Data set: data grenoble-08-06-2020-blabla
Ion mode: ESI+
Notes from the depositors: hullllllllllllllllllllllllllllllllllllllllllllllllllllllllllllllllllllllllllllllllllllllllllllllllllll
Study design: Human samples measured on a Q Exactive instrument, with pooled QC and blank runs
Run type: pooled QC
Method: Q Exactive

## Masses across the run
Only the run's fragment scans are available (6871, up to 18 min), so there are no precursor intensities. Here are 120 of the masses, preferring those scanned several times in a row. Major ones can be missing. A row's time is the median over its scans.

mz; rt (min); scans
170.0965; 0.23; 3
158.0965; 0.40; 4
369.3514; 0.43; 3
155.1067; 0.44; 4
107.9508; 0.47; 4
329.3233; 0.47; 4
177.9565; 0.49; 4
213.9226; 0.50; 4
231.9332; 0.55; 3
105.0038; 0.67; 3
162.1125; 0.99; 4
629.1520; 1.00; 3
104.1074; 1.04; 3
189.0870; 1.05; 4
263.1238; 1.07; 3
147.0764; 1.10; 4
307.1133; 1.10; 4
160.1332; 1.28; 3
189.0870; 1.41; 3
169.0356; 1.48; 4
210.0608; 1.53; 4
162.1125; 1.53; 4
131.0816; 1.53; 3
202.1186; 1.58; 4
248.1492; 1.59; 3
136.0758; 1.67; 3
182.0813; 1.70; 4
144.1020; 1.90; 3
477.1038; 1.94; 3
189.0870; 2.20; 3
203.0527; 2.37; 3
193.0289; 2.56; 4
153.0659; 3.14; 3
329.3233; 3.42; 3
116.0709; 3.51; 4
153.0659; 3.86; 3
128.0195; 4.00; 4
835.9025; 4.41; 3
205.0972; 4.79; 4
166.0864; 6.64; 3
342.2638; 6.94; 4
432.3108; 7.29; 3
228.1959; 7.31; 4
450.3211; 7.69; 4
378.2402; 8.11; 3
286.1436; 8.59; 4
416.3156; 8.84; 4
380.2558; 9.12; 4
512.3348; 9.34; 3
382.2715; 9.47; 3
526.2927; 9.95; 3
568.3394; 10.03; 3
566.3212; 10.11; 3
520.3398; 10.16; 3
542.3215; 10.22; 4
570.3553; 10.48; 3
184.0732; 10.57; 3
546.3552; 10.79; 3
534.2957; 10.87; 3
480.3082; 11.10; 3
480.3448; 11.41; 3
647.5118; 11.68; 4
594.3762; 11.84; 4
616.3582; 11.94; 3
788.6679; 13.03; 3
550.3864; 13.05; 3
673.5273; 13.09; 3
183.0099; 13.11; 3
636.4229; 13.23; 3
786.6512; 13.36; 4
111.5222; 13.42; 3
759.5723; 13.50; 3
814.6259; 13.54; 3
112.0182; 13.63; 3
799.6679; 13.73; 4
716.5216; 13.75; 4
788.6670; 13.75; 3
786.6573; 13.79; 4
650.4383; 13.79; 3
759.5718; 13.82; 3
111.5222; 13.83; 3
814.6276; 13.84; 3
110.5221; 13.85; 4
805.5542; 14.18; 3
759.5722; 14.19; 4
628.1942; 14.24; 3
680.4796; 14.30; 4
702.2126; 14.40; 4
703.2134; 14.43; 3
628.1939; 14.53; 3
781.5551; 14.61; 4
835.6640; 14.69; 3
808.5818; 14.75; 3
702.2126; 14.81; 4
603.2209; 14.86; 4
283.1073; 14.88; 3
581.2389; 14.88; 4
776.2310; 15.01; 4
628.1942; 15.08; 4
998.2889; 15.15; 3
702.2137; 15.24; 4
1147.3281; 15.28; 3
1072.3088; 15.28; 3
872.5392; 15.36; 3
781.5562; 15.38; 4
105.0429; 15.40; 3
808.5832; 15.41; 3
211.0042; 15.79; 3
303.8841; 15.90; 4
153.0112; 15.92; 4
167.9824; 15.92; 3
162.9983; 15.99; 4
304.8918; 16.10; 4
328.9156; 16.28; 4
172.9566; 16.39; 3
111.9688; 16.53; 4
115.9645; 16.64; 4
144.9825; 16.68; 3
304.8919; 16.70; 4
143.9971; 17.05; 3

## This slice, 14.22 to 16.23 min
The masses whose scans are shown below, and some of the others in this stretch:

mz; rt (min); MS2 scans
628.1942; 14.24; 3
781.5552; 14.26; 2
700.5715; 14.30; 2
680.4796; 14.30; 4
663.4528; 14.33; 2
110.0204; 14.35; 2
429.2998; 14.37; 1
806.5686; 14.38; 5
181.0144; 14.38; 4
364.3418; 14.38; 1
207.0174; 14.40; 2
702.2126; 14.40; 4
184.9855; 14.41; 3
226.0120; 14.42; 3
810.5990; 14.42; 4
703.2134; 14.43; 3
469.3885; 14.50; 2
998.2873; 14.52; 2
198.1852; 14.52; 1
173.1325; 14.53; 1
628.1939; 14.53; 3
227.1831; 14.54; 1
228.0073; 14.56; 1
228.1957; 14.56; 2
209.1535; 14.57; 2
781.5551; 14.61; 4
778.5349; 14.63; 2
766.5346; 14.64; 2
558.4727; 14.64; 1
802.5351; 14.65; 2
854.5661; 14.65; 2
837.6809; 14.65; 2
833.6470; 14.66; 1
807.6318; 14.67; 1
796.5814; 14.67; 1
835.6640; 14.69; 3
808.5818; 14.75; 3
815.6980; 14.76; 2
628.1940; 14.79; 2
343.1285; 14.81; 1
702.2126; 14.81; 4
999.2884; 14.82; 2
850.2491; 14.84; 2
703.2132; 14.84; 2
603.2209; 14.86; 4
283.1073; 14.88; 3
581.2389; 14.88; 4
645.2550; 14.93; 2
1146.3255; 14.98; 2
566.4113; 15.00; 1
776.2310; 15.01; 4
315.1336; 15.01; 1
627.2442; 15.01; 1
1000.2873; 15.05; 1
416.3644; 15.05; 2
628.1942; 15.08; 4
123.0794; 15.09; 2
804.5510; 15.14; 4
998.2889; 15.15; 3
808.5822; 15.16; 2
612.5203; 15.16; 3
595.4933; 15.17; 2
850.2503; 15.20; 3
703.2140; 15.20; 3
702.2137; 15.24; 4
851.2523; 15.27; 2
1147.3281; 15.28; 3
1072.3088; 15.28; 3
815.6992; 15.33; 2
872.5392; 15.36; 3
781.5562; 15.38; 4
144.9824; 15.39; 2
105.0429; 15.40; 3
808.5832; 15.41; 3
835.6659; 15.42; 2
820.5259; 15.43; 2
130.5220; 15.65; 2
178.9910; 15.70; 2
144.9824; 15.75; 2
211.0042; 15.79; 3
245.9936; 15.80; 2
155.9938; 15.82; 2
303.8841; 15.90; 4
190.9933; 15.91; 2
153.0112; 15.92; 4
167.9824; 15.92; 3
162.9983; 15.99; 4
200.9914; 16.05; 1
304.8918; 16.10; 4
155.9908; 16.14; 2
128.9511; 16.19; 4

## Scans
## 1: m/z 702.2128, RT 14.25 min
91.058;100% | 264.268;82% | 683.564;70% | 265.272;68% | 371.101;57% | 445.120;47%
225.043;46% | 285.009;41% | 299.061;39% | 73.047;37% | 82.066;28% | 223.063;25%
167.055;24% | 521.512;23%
Reads as siloxane background ion. This scan alone may not settle the call. (p = 0.93)

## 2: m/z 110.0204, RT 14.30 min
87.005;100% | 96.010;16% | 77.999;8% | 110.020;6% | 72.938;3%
Reads as inorganic or metal-containing ion. (p = 0.92)

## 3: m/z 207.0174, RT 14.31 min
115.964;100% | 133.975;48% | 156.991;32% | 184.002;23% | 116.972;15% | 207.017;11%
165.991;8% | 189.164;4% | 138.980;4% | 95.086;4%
Reads as inorganic or metal-containing ion. This scan alone may not settle the call. (p = 0.78)

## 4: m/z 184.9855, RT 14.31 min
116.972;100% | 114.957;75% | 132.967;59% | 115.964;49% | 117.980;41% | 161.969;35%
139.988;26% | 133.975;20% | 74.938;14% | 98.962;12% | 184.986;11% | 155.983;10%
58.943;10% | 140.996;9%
Reads as inorganic or metal-containing ion. (p = 0.80)

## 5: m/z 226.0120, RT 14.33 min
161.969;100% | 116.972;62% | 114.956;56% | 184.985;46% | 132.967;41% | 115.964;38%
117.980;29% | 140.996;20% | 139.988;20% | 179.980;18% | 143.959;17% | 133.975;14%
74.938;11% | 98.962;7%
Reads as inorganic or metal-containing ion. (p = 0.80)

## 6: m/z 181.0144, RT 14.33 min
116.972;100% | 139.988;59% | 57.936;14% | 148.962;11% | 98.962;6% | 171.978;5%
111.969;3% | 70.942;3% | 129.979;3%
Reads as inorganic or metal-containing ion. (p = 0.80)

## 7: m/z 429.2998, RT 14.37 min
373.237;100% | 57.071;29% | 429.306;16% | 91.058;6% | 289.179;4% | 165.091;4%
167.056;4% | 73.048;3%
Ion formula probably C27H41O4+.

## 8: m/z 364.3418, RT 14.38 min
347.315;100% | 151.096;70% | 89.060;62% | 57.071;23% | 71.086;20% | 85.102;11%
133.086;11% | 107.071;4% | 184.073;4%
Ion C20H46NO4+, likely [M+NH4]+ of C20H42O4; structure open. (p = 0.96).
Chance of each structure for C20H42O4 [M+NH4]+: 2-[2-(2-tetradecoxyethoxy)ethoxy]ethanol, CCCCCCCCCCCCCCOCCOCCOCCO (50%) | something else (50%)
Fragment ions: 57.071 C4H9+ | 71.086 C5H11+ | 85.102 C6H13+ | 107.071 C4H11O3+ | 151.096 C6H15O4+

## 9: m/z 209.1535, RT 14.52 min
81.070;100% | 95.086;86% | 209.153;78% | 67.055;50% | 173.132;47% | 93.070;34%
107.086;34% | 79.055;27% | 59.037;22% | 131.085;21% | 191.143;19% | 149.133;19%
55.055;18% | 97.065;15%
Ion formula C13H21O2+; adduct and structure open. (p = 1.00).
Fragment ions: 55.055 C4H7+ | 67.055 C5H7+ | 79.055 C6H7+ | 81.070 C6H9+ | 93.070 C7H9+ | 95.086 C7H11+ | 97.065 C6H9O+ | 107.086 C8H11+ | 131.085 C10H11+ | 149.133 C11H17+ loss of C2H4O2 | 173.132 C13H17+ loss of 2 H2O | 191.143 C13H19O+ loss of H2O | 209.153 C13H21O2+ precursor

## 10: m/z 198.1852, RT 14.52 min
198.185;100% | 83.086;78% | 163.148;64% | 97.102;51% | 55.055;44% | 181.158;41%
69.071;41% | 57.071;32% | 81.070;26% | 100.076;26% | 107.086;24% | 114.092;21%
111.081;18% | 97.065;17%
Ion formula C12H24NO+; adduct and structure open. (p = 1.00). Likely class: Fatty Acyls.
Chance of each structure for C12H25NO2 [M+H-H2O]+: 3-hydroxydodecanamide, CCCCCCCCCC(O)CC(N)=O (7%) | CCCCCCC(O)CCCCC(N)=O (in silico) (3%) | something else (90%)
Fragment ions: 55.055 C4H7+ | 57.071 C4H9+ | 69.071 C5H9+ | 81.070 C6H9+ | 83.086 C6H11+ | 97.065 C6H9O+ | 97.102 C7H13+ | 100.076 C5H10NO+ loss of C7H14 | 107.086 C8H11+ | 111.081 C7H11O+ loss of C5H13N | 114.092 C6H12NO+ loss of C6H12 | 163.148 C12H19+ loss of H2O + NH3 | 181.158 C12H21O+ loss of NH3 | 198.185 C12H24NO+ precursor

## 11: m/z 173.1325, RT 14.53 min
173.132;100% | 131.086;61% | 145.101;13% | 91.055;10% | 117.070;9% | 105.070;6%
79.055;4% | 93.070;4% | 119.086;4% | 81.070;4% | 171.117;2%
Ion formula C13H17+; adduct and structure open. (p = 0.99).
Fragment ions: 79.055 C6H7+ loss of C7H10 | 81.070 C6H9+ loss of C7H8 | 91.055 C7H7+ loss of C6H10 | 93.070 C7H9+ loss of C6H8 | 105.070 C8H9+ loss of C5H8 | 117.070 C9H9+ loss of C4H8 | 119.086 C9H11+ loss of C4H6 | 131.086 C10H11+ loss of C3H6 | 145.101 C11H13+ loss of C2H4 | 173.132 C13H17+ precursor

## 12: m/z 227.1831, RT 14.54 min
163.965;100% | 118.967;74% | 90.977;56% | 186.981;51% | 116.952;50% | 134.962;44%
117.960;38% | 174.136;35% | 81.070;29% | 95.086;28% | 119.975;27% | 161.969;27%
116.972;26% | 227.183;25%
Ion formula probably C13H24NO2+. The selected precursor is its M+1 isotope peak.

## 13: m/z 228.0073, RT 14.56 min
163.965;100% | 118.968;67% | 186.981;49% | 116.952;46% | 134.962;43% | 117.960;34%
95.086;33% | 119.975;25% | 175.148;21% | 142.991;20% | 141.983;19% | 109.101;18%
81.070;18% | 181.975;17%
Reads as inorganic or metal-containing ion. (p = 0.80)

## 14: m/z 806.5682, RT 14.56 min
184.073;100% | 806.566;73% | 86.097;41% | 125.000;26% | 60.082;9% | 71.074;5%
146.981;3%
No formula scored well. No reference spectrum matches.

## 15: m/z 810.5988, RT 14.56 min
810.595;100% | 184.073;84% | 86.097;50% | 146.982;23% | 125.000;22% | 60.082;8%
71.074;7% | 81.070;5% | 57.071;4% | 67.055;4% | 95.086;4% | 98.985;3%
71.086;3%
No formula scored well. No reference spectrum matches.

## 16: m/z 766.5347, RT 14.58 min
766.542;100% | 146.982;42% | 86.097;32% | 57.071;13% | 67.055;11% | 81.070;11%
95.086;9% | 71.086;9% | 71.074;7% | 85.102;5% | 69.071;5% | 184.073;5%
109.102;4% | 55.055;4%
Ion C41H78NNaO8P+, likely [M+Na]+ of C41H78NO8P; structure open. (p = 0.96). Likely class: Glycerophospholipids.
Fragment ions: 55.055 C4H7+ | 57.071 C4H9+ | 67.055 C5H7+ | 69.071 C5H9+ | 71.086 C5H11+ | 81.070 C6H9+ | 85.102 C6H13+ | 86.097 C5H12N+ | 95.086 C7H11+ | 109.102 C8H13+ | 146.982 C2H5NaO4P+ | 766.542 C41H78NNaO8P+ precursor

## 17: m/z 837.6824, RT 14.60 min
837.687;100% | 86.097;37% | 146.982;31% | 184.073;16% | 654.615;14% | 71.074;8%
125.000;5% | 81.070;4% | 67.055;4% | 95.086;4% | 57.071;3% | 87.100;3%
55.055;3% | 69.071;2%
No formula scored well. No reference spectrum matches.

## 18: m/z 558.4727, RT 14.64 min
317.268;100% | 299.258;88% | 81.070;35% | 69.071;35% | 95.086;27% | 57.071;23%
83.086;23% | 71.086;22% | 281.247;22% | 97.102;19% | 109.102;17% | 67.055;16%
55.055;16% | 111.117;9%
Ion C32H64NO6+, likely [M+NH4]+ of C32H60O6; structure open. (p = 0.87).
Fragment ions: 55.055 C4H7+ | 57.071 C4H9+ | 67.055 C5H7+ | 69.071 C5H9+ | 71.086 C5H11+ | 81.070 C6H9+ | 83.086 C6H11+ | 95.086 C7H11+ | 97.102 C7H13+ | 109.102 C8H13+ | 111.117 C8H15+

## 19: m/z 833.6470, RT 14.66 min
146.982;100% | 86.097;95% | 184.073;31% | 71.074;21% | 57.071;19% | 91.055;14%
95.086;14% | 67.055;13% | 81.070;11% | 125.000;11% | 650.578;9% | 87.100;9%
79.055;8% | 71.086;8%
Ion C47H91N2NaO6P+, likely [M+Na]+ of C47H91N2O6P; structure open. This scan alone may not settle the call. (p = 0.84).
Fragment ions: 57.071 C4H9+ | 67.055 C5H7+ | 71.086 C5H11+ | 79.055 C6H7+ | 81.070 C6H9+ | 86.097 C5H12N+ | 91.055 C7H7+ | 95.086 C7H11+ | 146.982 C2H5NaO4P+

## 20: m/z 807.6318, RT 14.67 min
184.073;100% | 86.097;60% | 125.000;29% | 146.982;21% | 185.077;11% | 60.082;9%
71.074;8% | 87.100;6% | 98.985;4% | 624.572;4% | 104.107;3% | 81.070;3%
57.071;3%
Ion formula probably C45H89N2NaO6P+. (p = 0.77).
Fragment ions: 60.082 C3H10N+ | 86.097 C5H12N+ | 146.982 C2H5NaO4P+

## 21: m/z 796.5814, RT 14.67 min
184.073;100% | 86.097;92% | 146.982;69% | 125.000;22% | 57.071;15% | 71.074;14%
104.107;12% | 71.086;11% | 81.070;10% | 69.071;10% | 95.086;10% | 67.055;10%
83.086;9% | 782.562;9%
Ion formula probably C45H83NO8P+.
Fragment ions: 57.071 C4H9+ | 67.055 C5H7+ | 69.071 C5H9+ | 71.086 C5H11+ | 81.070 C6H9+ | 83.086 C6H11+ | 86.097 C5H12N+ | 95.086 C7H11+ | 104.107 C5H14NO+ | 125.000 C2H6O4P+ | 184.073 C5H15NO4P+

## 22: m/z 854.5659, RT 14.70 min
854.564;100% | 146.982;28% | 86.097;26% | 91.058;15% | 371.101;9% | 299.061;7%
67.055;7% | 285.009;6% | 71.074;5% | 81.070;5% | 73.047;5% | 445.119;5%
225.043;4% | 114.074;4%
No formula scored well. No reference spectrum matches.

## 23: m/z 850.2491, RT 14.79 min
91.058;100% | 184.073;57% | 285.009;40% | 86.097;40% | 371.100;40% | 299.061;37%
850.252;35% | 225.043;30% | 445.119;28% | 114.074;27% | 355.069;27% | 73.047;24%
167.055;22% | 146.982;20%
No formula scored well. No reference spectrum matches.

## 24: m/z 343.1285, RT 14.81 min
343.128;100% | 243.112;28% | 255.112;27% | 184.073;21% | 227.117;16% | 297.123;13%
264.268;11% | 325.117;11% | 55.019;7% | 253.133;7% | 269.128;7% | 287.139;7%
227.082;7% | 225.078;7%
No formula scored well. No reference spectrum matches.

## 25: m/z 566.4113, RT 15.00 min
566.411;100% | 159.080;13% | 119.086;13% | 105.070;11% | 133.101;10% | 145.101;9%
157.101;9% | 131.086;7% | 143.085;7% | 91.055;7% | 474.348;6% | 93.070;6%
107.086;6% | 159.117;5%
No formula scored well. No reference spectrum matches.

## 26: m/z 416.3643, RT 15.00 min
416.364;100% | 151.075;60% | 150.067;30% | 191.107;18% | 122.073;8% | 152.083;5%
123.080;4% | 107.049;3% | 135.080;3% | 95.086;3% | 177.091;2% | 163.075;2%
No formula scored well. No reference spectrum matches.

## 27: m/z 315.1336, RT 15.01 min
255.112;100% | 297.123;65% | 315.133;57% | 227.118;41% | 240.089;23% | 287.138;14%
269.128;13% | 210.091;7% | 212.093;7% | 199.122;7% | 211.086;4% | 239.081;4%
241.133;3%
Ion formula C17H19N2O4+; adduct and structure open.

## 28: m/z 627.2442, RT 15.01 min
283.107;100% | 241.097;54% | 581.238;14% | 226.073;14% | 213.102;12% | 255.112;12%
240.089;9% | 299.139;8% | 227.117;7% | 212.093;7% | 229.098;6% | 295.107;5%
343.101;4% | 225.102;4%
Formula only (level 4): C33H29F3N8O2, [M+H]+.
Fragment ions: 212.093 C11H10N5+ | 240.089 C12H10N5O+ | 283.107 C9H12FN8O2+ | 295.107 C10H12FN8O2+ | 299.139 C10H16FN8O2+ | 343.101 C17H13F2N4O2+ | 581.238 C32H28F3N8+ loss of CH2O2

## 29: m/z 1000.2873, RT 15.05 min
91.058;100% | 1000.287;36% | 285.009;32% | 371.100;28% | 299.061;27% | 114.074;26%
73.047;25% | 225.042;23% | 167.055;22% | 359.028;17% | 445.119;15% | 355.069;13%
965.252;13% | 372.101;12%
Reads as siloxane background ion. (p = 0.95)

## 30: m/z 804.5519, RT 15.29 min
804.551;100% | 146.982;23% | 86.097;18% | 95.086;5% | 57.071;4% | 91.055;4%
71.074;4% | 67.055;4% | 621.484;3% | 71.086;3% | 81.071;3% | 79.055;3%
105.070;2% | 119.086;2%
Ion formula C44H80NNaO8P+; adduct and structure open. (p = 0.96). Likely class: Glycerophospholipids.
Fragment ions: 57.071 C4H9+ | 67.055 C5H7+ | 71.086 C5H11+ | 79.055 C6H7+ | 81.071 C6H9+ | 86.097 C5H12N+ | 91.055 C7H7+ | 95.086 C7H11+ | 105.070 C8H9+ | 119.086 C9H11+ | 146.982 C2H5NaO4P+ | 804.551 C44H80NNaO8P+ precursor

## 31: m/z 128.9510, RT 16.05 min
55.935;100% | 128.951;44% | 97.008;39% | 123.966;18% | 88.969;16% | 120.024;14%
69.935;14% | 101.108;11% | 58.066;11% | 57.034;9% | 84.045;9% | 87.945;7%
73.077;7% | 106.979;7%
Ion formula probably C2H3Cl2O2+. The call may need more than this one scan. Some main peaks are unassigned, so the spectrum may be mixed.

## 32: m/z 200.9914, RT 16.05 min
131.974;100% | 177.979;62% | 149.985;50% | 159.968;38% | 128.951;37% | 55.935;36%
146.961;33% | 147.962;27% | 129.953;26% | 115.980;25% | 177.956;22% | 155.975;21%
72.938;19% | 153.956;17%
Reads as inorganic or metal-containing ion. (p = 0.80)

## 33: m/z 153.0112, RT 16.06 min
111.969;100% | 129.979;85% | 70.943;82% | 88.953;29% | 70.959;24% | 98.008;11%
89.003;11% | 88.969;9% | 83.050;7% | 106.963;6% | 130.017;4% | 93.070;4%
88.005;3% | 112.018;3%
Reads as inorganic or metal-containing ion. (p = 0.80)

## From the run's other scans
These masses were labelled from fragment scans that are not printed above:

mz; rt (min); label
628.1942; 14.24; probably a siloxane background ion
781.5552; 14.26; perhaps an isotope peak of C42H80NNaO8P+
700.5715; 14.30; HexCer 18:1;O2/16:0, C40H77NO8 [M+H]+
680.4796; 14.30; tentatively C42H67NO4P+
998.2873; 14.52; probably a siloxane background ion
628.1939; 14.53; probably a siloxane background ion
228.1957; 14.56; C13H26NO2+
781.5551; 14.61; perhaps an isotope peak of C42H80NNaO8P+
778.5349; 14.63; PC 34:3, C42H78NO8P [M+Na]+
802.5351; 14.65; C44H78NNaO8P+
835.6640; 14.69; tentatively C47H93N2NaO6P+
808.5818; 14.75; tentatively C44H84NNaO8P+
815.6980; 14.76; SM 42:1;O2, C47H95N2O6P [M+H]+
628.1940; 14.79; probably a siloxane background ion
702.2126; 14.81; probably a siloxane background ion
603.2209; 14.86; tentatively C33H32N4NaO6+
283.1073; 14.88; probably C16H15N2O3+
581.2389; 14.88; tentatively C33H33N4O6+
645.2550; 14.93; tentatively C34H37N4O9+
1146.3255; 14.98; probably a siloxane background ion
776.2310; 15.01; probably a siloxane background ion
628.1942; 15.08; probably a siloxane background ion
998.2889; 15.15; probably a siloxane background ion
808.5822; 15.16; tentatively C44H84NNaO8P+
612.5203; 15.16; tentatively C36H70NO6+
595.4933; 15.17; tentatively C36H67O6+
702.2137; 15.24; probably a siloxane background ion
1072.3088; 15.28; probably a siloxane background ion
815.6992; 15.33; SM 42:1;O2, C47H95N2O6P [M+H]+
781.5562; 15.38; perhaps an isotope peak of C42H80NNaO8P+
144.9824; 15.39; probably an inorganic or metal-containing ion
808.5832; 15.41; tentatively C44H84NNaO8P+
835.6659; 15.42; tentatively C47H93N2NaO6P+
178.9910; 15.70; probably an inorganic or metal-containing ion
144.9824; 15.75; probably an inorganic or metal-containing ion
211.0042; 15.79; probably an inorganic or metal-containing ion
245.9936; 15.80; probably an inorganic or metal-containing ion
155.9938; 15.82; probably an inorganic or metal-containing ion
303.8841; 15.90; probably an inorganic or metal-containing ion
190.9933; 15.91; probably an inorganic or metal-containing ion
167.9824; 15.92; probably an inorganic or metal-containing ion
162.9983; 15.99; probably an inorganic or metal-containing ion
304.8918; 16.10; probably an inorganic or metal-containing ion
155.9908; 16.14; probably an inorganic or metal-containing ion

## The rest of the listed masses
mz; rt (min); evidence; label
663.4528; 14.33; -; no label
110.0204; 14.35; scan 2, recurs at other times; probably an inorganic or metal-containing ion (perhaps background, or a peak's tail)
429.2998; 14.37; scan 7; tentatively C27H41O4+
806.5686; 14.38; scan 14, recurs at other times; no label (perhaps background, or a peak's tail)
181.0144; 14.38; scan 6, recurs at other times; probably an inorganic or metal-containing ion (perhaps background, or a peak's tail)
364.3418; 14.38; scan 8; probably C20H42O4 [M+NH4]+, in a PEG-type series, so probably a contaminant
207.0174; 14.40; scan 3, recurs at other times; probably an inorganic or metal-containing ion (perhaps background, or a peak's tail)
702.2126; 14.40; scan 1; probably a siloxane background ion
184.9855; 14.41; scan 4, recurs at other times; probably an inorganic or metal-containing ion (perhaps background, or a peak's tail)
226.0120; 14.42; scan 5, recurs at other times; probably an inorganic or metal-containing ion (perhaps background, or a peak's tail)
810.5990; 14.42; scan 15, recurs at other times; no label (perhaps background, or a peak's tail)
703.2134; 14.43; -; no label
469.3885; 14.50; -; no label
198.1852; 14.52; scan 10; C12H24NO+
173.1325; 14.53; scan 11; C13H17+
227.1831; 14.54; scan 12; perhaps an isotope peak of C13H24NO2+
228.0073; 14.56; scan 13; probably an inorganic or metal-containing ion
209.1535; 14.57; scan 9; C13H21O2+
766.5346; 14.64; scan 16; probably C41H78NO8P [M+Na]+
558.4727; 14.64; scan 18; probably C32H60O6 [M+NH4]+
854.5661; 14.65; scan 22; no label
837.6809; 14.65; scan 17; no label
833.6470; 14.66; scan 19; probably C47H91N2O6P [M+Na]+
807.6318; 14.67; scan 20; tentatively C45H89N2NaO6P+
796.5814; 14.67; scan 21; tentatively C45H83NO8P+
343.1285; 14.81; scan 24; no label
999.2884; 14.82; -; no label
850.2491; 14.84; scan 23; no label
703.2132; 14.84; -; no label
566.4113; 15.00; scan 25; no label
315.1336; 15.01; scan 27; probably C17H19N2O4+
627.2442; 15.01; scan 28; probably C33H29F3N8O2 [M+H]+
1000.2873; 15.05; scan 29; probably a siloxane background ion
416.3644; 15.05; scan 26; no label
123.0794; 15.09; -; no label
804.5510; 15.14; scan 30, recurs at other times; C44H80NNaO8P+ (perhaps background, or a peak's tail)
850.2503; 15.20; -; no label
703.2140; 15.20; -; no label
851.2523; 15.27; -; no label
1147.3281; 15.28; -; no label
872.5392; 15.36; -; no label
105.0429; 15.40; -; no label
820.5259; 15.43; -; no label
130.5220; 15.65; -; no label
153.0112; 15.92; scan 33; probably an inorganic or metal-containing ion
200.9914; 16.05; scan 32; probably an inorganic or metal-containing ion
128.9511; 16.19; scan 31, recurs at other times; tentatively C2H3Cl2O2+ (the spectrum may be mixed) (perhaps background, or a peak's tail)